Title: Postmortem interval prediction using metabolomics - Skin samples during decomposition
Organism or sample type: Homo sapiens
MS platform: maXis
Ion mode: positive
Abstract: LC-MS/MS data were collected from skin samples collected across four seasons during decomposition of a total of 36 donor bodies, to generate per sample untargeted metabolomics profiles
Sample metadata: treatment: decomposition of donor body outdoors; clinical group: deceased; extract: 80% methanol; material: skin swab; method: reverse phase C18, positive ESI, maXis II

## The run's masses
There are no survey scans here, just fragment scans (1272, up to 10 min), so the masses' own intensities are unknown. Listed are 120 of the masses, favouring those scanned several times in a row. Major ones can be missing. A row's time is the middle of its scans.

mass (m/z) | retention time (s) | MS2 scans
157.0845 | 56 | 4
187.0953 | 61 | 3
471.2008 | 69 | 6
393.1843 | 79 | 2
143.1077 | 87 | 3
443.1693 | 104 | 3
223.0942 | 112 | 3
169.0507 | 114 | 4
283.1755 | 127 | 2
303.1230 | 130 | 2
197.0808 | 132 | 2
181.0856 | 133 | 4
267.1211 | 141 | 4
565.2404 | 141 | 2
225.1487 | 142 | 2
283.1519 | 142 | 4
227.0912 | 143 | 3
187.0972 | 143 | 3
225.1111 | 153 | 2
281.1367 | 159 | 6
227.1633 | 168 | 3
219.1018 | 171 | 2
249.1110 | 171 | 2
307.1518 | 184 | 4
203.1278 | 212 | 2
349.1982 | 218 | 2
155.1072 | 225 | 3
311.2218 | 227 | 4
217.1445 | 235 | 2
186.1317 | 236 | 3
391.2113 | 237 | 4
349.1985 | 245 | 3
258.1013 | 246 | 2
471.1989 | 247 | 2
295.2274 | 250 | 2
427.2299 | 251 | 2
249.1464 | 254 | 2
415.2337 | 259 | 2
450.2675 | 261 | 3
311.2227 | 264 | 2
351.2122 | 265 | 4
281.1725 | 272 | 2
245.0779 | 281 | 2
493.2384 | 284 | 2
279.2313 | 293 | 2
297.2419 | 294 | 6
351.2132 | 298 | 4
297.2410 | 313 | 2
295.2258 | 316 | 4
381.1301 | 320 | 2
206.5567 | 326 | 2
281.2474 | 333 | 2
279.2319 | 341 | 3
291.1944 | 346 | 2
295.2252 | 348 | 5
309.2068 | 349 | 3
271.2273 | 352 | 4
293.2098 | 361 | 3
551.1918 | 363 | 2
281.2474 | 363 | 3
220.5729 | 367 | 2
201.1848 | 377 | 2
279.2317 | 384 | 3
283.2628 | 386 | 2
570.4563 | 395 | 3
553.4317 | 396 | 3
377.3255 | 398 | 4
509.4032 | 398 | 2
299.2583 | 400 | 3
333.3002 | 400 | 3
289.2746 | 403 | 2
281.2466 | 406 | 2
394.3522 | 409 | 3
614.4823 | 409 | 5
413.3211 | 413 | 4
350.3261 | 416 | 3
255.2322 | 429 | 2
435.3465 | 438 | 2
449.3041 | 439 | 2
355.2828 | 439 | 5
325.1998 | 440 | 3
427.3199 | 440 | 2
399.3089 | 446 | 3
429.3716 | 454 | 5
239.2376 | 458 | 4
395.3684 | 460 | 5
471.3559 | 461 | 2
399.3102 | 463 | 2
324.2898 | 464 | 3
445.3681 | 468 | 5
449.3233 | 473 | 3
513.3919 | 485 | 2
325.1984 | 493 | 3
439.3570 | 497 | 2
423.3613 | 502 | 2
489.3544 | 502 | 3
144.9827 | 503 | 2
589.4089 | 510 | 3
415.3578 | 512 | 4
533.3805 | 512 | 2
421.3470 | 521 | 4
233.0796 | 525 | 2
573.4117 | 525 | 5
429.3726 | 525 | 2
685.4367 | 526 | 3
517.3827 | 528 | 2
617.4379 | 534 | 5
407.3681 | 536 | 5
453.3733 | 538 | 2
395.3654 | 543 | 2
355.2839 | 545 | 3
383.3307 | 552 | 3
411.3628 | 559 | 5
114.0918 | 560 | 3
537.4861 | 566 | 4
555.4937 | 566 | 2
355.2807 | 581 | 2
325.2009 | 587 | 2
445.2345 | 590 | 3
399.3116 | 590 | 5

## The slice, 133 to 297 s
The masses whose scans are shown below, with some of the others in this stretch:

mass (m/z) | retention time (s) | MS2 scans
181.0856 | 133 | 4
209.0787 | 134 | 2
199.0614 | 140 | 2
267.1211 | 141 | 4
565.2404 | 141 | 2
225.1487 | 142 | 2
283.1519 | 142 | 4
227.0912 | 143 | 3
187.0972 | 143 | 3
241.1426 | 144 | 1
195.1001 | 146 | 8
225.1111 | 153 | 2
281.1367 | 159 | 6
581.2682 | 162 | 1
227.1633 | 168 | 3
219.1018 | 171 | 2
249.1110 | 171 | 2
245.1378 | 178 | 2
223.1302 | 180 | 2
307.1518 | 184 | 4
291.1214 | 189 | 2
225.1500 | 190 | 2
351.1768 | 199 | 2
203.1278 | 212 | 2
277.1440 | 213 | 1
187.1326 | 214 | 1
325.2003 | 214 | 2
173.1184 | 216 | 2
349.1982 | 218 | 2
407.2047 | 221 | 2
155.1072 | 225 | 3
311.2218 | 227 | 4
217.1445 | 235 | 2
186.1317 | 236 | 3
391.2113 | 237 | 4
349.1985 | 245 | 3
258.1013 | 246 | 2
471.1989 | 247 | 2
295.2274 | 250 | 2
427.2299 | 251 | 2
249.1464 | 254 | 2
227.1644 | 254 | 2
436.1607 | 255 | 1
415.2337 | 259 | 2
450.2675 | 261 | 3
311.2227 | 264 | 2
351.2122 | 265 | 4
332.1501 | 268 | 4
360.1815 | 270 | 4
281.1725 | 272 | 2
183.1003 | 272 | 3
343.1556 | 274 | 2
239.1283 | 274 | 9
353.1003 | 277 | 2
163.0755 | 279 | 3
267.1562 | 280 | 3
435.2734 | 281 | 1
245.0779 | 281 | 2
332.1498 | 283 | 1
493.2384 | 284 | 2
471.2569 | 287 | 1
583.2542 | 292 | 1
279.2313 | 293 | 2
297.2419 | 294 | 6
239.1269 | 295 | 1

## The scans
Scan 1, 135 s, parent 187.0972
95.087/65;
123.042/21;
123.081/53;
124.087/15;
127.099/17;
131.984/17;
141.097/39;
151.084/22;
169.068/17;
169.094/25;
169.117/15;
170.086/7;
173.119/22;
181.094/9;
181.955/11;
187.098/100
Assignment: Tentative composition C9H15O4+. A better scan would help confirm this.

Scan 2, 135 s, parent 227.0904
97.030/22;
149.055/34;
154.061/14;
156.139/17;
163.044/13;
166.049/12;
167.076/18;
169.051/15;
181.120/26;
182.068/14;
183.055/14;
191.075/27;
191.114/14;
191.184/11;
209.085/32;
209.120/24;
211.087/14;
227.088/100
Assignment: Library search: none. No formula scored well. Mass differences fit HCl to 191.114, CH3NO to 182.068.

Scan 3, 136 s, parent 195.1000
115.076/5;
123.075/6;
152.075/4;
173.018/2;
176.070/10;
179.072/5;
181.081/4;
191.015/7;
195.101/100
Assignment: Tentative composition C11H15O3+. A better scan would help confirm this.

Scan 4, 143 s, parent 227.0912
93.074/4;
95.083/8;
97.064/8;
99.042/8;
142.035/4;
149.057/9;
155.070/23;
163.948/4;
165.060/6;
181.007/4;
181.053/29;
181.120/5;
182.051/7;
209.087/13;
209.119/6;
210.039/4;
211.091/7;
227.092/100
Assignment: Tentative composition C11H15O5+. A better scan would help confirm this.

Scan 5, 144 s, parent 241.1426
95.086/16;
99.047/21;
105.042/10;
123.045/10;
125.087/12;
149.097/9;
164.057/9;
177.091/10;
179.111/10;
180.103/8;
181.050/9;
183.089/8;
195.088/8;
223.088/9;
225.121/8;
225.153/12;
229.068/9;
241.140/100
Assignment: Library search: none. No formula scored well. Mass differences fit C6H10O4 to 95.086. By mass alone: 95.086 C7H11+.

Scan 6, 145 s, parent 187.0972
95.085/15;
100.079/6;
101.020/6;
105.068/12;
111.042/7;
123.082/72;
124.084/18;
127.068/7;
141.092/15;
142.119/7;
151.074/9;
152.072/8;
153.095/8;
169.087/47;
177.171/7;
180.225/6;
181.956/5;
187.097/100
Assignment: Composition C9H15O4+; not identified further. A better scan would help confirm this.

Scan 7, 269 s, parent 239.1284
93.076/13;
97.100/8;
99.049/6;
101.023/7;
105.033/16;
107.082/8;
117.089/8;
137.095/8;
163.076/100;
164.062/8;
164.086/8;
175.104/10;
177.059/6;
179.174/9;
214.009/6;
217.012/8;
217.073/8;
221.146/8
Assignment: Ion C13H19O4+, likely [M+H]+ of C13H18O4; structure open. A better scan would help confirm this.
Peaks: 97.100 = C7H13+ | 101.023 = C4H5O3+ | 105.033 = C7H5O+ | 137.095 = C9H13O+ | 163.076 = C10H11O2+ (loss of C3H8O2)

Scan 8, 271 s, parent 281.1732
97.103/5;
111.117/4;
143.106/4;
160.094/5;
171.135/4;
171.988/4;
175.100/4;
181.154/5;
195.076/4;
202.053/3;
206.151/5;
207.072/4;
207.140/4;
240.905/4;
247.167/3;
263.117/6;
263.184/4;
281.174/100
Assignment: Tentative composition C16H25O4+. The call may need more than this one scan.

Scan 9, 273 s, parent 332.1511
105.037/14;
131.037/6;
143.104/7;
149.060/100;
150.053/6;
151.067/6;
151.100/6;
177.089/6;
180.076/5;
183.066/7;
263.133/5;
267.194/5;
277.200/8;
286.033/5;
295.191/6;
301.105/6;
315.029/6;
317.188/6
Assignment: Tentative composition C18H22NO5+. A better scan would help confirm this.
Peaks: 149.060 = C9H9O2+ | 150.053 = C8H8NO2+ | 183.066 = C9H11O4+ | 301.105 = C17H17O5+ (loss of CH5N)

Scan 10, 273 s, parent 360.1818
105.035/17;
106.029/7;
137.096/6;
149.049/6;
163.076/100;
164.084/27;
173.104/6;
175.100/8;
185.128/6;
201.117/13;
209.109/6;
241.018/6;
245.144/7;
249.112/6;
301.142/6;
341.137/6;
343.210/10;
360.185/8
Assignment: Tentative composition C20H26NO5+. A better scan would help confirm this.
Peaks: 105.035 = C7H5O+ | 106.029 = C6H4NO+ | 137.096 = C9H13O+ | 163.076 = C10H11O2+ | 249.112 = C14H17O4+ | 301.142 = C18H21O4+ (loss of C2H5NO) | 360.185 = C20H26NO5+ (precursor)

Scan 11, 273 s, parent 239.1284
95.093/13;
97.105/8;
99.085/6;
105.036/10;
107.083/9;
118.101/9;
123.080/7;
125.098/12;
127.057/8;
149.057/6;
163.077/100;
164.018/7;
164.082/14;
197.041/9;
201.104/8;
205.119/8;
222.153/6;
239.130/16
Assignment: Ion C13H19O4+, likely [M+H]+ of C13H18O4; structure open. Likely class: Benzene and substituted derivatives. A better scan would help confirm this.
Peaks: 123.080 = C8H11O+ | 125.098 = C8H13O+ | 163.077 = C10H11O2+ (loss of C3H8O2) | 239.130 = C13H19O4+ (precursor)

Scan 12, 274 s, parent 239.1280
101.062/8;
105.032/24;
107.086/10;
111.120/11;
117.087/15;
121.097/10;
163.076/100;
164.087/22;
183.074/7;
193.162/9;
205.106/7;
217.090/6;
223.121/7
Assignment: Ion C13H19O4+, likely [M+H]+ of C13H18O4; structure open. Likely class: Benzene and substituted derivatives. A better scan would help confirm this.
Peaks: 105.032 = C7H5O+ | 107.086 = C8H11+ | 163.076 = C10H11O2+ (loss of C3H8O2)
Chance of each structure for C13H18O4 [M+H]+: 1-(2-hydroxypropoxy)propan-2-yl benzoate, CC(O)COCC(C)OC(=O)c1ccccc1: 0.29 | 1-(1-hydroxypropan-2-yloxy)propan-2-yl benzoate, CC(CO)OCC(C)OC(=O)c1ccccc1: 0.06 | other: 0.65

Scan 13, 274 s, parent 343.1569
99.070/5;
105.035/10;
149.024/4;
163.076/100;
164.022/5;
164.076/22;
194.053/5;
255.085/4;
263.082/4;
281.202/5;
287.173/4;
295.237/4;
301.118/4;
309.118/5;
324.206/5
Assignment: [M+H]+ of C20H22O5; best candidate, uncertain: Di(propylene glycol) dibenzoate, CC(COCC(C)OC(=O)c1ccccc1)OC(=O)c1ccccc1. A better scan would help confirm this.
Peaks: 105.035 = C7H5O+ | 149.024 = C8H5O3+ | 163.076 = C10H11O2+
Chance of each structure for C20H22O5 [M+H]+: Di(propylene glycol) dibenzoate, CC(COCC(C)OC(=O)c1ccccc1)OC(=O)c1ccccc1: 0.51 | 2-(2-benzoyloxypropoxy)propyl benzoate, CC(COC(=O)c1ccccc1)OCC(C)OC(=O)c1ccccc1: 0.07 | 3-(3-benzoyloxypropoxy)propyl benzoate, O=C(OCCCOCCCOC(=O)c1ccccc1)c1ccccc1: 0.06 | other: 0.36

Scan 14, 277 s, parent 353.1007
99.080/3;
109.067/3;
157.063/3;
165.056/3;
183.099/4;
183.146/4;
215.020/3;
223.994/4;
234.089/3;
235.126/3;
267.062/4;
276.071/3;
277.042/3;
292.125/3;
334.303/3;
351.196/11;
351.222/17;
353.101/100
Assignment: Tentative composition C18H18NaO6+. This ion alone may not settle the call.

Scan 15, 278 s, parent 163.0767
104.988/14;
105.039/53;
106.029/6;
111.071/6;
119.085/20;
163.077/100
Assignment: Composition C10H11O2+; not identified further. A better scan would help confirm this.

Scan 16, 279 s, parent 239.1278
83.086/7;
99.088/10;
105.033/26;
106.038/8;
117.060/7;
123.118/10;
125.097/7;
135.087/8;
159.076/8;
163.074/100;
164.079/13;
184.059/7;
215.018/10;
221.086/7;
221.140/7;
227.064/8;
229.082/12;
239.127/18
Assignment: Ion C13H19O4+, likely [M+H]+ of C13H18O4; structure open.
Peaks: 83.086 = C6H11+ | 105.033 = C7H5O+ | 123.118 = C9H15+ | 125.097 = C8H13O+ | 163.074 = C10H11O2+ (loss of C3H8O2) | 239.127 = C13H19O4+ (precursor)

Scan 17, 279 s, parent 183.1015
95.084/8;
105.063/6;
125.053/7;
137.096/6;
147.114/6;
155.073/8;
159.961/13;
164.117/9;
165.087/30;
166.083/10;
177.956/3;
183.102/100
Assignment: Composition C10H15O3+; not identified further.

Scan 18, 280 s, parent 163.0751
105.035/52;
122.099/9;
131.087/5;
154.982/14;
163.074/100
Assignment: Ion C10H11O2+, likely [M+H]+ of C10H10O2; structure open.
Peaks: 105.035 = C7H5O+ (loss of C3H6O) | 163.074 = C10H11O2+ (precursor)
Chance of each structure for C10H10O2 [M+H]+: Benzoylacetone, CC(=O)CC(=O)c1ccccc1: 0.25 | Allyl benzoate, C=CCOC(=O)c1ccccc1: 0.13 | 1-(7-methoxycyclohepta-1,3,4,6-tetraen-1-yl)ethanone, COC1=CC=C=CC=C1C(C)=O: 0.07 | other: 0.55

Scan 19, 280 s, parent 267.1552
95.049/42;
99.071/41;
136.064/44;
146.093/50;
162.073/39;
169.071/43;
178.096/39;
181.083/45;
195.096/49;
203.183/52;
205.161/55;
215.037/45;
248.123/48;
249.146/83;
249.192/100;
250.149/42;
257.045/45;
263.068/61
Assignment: Tentative composition C15H23O4+. A better scan would help confirm this.

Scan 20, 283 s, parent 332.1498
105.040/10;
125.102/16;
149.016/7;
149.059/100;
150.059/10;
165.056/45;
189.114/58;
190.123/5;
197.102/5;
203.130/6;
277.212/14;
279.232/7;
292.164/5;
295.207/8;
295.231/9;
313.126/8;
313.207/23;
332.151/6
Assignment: Tentative composition C18H22NO5+.
Peaks: 149.059 = C9H9O2+ | 165.056 = C9H9O3+ | 189.114 = C9H17O4+ | 190.123 = C12H16NO+ | 332.151 = C18H22NO5+ (precursor)

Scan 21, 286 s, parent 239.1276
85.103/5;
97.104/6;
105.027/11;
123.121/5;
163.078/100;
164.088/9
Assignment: Composition C13H19O4+; not identified further. A better scan would help confirm this. Much of the strong signal is not assigned to this ion.

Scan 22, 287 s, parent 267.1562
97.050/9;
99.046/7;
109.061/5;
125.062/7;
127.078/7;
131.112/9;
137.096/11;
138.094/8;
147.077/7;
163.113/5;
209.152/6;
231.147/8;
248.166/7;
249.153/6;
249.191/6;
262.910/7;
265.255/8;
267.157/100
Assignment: Tentative composition C15H23O4+. A better scan would help confirm this.

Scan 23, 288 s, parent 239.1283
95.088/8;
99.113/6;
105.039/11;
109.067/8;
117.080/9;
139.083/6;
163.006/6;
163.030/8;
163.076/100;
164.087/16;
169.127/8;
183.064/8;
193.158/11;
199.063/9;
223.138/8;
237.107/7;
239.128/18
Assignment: Ion C13H19O4+, likely [M+H]+ of C13H18O4; structure open. A better scan would help confirm this.
Peaks: 163.076 = C10H11O2+ (loss of C3H8O2) | 183.064 = C9H11O4+ (loss of C4H8) | 239.128 = C13H19O4+ (precursor)

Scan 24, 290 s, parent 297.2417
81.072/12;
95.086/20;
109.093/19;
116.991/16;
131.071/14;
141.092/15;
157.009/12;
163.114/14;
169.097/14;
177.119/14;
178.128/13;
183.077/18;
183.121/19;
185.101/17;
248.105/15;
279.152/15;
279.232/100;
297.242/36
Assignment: Tentative composition C18H33O3+.

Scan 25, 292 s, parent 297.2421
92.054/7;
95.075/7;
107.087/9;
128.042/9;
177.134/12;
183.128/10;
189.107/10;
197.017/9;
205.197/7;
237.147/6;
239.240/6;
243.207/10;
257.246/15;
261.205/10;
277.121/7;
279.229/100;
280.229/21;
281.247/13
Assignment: Tentative composition C18H33O3+.
Peaks: 107.087 = C8H11+ | 205.197 = C15H25+ (loss of C3H8O3) | 279.229 = C18H31O2+ (loss of H2O)

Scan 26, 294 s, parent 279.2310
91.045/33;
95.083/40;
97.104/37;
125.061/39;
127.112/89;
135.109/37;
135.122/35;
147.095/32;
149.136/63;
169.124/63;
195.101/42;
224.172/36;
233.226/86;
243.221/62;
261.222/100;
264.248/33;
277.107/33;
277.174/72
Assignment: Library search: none. Formula candidates: C18H31O2+ 0.61. Under C18H31O2+: assigned ions: 261.222 C18H29O+, 233.226 C17H29+, 169.124 C10H17O2+, 127.112 C8H15O+, 125.061 C7H9O2+. Mass differences fit H2O to 261.222, CH2O2 to 233.226.

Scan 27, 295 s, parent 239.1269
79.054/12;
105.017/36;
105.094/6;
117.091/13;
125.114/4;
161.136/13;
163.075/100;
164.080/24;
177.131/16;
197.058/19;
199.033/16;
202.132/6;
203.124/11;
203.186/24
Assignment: Ion C13H19O4+, likely [M+H]+ of C13H18O4; structure open. A better scan would help confirm this.
Peaks: 79.054 = C6H7+ | 105.017 = C3H5O4+ | 117.091 = C6H13O2+ | 163.075 = C10H11O2+ (loss of C3H8O2)

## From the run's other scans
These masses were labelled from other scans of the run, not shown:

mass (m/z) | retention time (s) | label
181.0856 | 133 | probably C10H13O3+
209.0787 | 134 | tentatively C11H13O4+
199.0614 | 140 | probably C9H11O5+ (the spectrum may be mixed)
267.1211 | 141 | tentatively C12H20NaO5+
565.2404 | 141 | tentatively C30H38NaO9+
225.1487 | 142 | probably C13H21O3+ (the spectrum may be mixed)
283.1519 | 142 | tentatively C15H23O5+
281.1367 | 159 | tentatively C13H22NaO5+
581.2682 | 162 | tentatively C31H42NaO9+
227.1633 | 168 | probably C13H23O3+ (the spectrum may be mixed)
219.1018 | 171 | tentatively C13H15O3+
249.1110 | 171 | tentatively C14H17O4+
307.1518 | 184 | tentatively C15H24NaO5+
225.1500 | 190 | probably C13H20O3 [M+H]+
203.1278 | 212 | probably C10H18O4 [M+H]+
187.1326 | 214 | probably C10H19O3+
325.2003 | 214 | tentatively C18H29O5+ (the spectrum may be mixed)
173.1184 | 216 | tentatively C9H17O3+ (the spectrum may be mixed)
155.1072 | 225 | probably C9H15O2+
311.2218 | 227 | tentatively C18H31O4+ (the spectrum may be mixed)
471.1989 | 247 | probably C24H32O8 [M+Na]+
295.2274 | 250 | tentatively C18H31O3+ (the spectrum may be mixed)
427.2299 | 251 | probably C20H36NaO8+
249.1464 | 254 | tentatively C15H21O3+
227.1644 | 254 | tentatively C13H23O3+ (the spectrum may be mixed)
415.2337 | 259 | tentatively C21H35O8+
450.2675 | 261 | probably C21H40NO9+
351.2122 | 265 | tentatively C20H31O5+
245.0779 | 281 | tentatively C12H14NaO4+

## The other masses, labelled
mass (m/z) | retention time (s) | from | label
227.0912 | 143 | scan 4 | tentatively C11H15O5+
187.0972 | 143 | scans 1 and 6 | tentatively C9H15O4+
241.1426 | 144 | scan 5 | not assigned
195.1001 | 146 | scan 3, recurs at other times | tentatively C11H15O3+ (perhaps background, or a peak's tail)
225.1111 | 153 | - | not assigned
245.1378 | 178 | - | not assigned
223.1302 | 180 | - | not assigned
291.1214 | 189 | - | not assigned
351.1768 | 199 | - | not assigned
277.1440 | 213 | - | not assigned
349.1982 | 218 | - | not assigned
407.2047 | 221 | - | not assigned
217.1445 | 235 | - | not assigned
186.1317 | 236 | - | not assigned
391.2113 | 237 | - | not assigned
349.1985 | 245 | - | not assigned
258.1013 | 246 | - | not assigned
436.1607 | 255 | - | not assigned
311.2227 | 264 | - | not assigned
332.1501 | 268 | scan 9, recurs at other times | tentatively C18H22NO5+ (perhaps background, or a peak's tail)
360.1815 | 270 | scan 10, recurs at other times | tentatively C20H26NO5+ (perhaps background, or a peak's tail)
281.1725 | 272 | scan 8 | tentatively C16H25O4+
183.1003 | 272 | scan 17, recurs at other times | probably C10H15O3+ (perhaps background, or a peak's tail)
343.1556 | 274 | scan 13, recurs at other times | tentatively Di(propylene glycol) dibenzoate, C20H22O5 [M+H]+, usually a lab contaminant (perhaps background, or a peak's tail)
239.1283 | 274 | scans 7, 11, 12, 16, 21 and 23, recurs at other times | probably C13H18O4 [M+H]+ (perhaps background, or a peak's tail)
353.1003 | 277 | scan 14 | tentatively C18H18NaO6+
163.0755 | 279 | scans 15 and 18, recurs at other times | probably C10H10O2 [M+H]+ (perhaps background, or a peak's tail)
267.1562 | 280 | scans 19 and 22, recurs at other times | tentatively C15H23O4+ (perhaps background, or a peak's tail)
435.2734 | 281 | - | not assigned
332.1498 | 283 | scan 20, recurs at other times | tentatively C18H22NO5+ (perhaps background, or a peak's tail)
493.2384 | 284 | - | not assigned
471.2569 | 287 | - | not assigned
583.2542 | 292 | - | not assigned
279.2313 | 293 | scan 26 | not assigned
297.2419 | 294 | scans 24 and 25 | tentatively C18H33O3+
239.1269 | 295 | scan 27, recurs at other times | probably C13H18O4 [M+H]+ (perhaps background, or a peak's tail)